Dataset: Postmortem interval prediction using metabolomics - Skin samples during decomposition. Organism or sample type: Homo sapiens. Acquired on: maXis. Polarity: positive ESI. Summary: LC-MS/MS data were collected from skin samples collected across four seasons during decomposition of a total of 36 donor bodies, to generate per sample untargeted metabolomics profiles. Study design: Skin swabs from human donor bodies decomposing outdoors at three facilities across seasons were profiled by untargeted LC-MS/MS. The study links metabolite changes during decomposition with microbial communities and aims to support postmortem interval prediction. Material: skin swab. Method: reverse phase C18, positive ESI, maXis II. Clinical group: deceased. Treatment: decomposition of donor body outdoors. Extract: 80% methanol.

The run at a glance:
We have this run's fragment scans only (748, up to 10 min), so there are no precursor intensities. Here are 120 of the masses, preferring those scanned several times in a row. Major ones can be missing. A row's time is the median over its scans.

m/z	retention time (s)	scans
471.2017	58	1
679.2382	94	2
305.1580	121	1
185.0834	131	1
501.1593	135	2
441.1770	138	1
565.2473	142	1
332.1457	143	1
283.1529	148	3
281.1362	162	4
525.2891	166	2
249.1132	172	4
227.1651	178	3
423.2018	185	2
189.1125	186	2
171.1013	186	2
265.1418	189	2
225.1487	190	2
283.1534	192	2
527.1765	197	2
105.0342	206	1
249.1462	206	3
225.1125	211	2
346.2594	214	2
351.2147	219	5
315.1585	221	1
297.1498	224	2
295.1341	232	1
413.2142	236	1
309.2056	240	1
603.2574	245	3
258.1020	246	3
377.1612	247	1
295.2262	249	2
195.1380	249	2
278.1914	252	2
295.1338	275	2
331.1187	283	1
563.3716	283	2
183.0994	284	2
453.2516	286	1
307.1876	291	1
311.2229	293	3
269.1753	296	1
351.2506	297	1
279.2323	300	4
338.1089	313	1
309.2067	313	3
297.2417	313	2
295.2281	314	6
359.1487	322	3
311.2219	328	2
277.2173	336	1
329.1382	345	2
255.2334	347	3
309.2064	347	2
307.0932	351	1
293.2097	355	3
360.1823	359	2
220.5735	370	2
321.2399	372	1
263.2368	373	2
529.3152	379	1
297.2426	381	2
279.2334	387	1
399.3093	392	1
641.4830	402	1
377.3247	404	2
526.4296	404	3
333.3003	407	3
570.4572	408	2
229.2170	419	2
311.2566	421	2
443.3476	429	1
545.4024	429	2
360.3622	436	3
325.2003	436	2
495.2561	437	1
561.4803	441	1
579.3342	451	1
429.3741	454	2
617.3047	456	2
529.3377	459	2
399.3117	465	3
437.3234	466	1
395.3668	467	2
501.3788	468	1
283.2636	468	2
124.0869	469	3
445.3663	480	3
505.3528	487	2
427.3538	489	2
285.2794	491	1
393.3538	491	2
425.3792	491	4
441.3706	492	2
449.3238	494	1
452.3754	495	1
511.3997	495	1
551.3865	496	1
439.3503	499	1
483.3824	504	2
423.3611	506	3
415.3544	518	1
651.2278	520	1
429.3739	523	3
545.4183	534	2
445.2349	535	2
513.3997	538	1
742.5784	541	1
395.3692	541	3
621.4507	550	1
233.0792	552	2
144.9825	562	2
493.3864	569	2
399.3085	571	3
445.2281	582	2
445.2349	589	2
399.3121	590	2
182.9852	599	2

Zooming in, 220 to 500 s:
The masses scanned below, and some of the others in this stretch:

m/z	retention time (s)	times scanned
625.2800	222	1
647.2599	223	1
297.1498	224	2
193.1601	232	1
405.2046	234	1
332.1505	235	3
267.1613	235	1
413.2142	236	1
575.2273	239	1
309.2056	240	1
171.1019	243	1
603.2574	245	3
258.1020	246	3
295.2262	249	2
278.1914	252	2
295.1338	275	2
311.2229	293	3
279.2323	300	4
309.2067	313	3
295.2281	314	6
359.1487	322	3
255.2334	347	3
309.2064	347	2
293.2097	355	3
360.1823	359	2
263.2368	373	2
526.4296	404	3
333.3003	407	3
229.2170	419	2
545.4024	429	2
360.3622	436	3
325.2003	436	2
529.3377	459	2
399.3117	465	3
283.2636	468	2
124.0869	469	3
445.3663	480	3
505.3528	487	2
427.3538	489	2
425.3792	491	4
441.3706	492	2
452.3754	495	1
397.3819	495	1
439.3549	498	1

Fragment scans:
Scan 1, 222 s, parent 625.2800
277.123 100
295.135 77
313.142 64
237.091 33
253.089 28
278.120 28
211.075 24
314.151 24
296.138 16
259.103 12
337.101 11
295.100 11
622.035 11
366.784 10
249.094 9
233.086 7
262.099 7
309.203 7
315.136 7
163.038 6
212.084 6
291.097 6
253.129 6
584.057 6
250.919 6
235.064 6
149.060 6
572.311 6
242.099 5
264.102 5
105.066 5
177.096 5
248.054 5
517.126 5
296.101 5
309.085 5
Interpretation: The ion is C38H41O8+.
Peaks: 315.136 = C22H19O2+; 313.142 = C19H21O4+; 295.135 = C19H19O3+; 277.123 = C19H17O2+; 253.129 = C10H21O7+; 253.089 = C16H13O3+; 249.094 = C10H17O7+; 237.091 = C16H13O2+; 211.075 = C14H11O2+; 163.038 = C9H7O3+; 149.060 = C9H9O2+

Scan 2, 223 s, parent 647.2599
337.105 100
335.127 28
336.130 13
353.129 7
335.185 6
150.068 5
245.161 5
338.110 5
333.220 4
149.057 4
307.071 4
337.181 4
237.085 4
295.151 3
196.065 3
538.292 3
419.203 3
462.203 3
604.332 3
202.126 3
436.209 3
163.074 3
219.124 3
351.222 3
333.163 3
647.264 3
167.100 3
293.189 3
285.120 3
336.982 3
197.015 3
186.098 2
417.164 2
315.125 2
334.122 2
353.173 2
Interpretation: The ion is C38H40NaO8+. This ion alone may not settle the call.

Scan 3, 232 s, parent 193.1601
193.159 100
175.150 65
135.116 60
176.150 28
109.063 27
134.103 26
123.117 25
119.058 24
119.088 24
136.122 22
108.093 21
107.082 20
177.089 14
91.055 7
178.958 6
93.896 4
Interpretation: The ion is C13H21O+. This scan alone may not settle the call.

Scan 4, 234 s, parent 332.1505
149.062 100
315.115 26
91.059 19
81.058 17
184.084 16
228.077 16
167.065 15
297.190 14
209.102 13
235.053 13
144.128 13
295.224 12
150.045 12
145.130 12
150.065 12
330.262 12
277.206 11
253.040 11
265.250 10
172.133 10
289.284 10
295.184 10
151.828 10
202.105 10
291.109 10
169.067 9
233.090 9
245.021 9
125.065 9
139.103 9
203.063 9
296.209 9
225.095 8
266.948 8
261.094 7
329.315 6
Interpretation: Tentative composition C18H22NO5+. This scan alone may not settle the call. Much of the strong signal is not assigned to this ion.

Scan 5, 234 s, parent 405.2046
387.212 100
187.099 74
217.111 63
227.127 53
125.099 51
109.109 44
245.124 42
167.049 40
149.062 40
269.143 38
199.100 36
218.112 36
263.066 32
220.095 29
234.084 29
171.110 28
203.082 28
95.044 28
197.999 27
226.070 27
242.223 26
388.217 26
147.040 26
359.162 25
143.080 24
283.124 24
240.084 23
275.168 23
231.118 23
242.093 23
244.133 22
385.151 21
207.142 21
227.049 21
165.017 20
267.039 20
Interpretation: Precursor loses C2H6O to 359.162. Formula: undetermined. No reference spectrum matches.

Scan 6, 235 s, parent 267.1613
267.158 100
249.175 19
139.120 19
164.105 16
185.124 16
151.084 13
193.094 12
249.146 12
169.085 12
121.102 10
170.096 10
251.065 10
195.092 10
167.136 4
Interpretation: Tentative composition C15H23O4+. This scan alone may not settle the call.

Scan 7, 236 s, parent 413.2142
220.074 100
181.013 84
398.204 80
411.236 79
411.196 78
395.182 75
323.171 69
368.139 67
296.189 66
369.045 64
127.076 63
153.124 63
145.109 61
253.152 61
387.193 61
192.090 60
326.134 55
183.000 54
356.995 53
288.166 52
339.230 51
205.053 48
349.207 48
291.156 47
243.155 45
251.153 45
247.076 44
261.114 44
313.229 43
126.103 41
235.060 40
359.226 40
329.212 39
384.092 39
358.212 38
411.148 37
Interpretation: The ion is C19H34NaO8+. This ion alone may not settle the call.

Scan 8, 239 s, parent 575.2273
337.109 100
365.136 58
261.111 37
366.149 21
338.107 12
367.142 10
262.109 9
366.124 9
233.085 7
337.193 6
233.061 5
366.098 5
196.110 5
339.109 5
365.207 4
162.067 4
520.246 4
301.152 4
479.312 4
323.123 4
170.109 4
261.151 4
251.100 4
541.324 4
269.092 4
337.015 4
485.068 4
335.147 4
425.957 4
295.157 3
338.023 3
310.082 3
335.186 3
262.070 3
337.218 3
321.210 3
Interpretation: C31H36NaO9+; most likely C31H36O9 as [M+Na]+. No structure assigned. This scan alone may not settle the call.
Peaks: 367.142 = C18H23O8+; 365.207 = C22H30NaO3+; 337.109 = C20H17O5+; 301.152 = C11H25O9+

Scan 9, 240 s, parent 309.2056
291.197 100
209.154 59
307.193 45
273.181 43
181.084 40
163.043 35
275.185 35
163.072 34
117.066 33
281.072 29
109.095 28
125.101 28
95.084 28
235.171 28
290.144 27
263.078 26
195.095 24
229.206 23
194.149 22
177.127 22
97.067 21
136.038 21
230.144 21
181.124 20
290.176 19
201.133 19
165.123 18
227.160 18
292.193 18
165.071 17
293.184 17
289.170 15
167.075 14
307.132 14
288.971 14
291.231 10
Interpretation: Tentative composition C18H29O4+.

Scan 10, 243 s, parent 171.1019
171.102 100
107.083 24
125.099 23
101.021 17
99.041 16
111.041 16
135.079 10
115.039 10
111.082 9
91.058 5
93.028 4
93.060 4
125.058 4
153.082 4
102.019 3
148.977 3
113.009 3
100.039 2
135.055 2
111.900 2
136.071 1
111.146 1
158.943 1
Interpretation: The ion is C9H15O3+. This scan alone may not settle the call.

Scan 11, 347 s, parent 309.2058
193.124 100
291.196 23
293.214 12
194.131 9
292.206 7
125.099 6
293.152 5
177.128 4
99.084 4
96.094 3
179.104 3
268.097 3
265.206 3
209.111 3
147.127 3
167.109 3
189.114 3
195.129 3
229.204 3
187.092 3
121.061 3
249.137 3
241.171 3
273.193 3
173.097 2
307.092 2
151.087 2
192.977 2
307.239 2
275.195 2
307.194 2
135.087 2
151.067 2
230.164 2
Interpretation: The ion is C18H29O4+.
Peaks: 291.196 = C18H27O3+; 193.124 = C12H17O2+; 177.128 = C12H17O+

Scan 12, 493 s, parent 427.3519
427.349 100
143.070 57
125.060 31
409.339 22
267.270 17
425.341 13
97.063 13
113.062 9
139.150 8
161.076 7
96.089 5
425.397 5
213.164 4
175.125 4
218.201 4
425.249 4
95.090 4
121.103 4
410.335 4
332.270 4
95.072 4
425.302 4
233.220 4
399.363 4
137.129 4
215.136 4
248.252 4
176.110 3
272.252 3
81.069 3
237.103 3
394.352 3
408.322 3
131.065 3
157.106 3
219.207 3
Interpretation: Level 4: C24H46N2O4 | [M+H]+.
Peaks: 427.349 = precursor; 409.339 = C24H45N2O3+; 267.270 = C18H35O+; 233.220 = C12H29N2O2+; 219.207 = C11H27N2O2+; 213.164 = C16H21+; 175.125 = C11H15N2+; 143.070 = C7H11O3+; 139.150 = C10H19+; 125.060 = C7H9O2+; 121.103 = C9H13+; 81.069 = C6H9+

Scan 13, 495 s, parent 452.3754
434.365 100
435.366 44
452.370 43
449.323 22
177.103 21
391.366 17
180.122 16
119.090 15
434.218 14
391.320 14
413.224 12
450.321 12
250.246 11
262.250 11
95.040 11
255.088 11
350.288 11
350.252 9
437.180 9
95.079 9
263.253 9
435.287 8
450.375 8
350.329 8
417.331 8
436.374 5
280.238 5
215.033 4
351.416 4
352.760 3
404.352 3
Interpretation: Tentative composition C27H50NO4+. This scan alone may not settle the call.

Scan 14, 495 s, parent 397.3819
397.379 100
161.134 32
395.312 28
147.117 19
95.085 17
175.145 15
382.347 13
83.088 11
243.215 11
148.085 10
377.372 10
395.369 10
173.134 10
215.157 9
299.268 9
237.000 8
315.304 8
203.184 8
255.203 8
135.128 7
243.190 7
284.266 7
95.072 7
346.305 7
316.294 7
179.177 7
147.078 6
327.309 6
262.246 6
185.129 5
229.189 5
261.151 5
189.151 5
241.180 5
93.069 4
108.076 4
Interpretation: Tentative composition C29H49+.

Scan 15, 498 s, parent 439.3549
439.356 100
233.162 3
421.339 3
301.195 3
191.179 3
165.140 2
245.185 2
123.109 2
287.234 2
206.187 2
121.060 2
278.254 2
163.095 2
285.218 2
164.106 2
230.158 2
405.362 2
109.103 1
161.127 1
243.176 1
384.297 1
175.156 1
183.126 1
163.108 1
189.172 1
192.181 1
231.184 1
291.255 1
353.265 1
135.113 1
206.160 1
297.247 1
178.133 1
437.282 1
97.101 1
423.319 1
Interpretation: Tentative composition C30H47O2+. This scan alone may not settle the call.

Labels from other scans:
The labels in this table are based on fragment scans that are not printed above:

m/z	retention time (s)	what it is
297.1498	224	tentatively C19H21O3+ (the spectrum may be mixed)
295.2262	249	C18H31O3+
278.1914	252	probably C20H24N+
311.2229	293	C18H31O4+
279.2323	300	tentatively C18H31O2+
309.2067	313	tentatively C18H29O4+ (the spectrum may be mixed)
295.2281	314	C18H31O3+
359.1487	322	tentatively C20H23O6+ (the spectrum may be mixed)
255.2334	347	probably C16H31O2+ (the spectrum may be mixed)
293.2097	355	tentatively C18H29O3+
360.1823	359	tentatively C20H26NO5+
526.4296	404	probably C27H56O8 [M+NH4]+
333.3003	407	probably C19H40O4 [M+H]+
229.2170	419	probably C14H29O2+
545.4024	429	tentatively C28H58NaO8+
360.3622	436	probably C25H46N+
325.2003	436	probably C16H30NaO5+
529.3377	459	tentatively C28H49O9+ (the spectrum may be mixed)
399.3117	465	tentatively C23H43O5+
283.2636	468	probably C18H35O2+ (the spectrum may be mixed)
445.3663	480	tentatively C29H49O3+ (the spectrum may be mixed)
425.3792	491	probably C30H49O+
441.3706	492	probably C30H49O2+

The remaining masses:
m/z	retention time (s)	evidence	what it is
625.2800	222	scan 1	C38H41O8+
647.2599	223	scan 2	probably C38H40NaO8+
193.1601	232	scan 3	probably C13H21O+
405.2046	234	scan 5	unknown
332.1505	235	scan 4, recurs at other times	tentatively C18H22NO5+ (the spectrum may be mixed) (perhaps background, or a peak's tail)
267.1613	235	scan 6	tentatively C15H23O4+
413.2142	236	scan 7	probably C19H34NaO8+
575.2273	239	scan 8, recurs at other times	probably C31H36O9 [M+Na]+ (perhaps background, or a peak's tail)
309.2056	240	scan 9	tentatively C18H29O4+
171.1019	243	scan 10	probably C9H15O3+
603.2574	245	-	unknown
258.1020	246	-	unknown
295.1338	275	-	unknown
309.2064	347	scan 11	C18H29O4+
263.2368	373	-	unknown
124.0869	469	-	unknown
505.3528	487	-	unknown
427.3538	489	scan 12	probably C24H46N2O4 [M+H]+
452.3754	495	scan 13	tentatively C27H50NO4+
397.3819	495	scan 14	tentatively C29H49+
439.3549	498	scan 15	tentatively C30H47O2+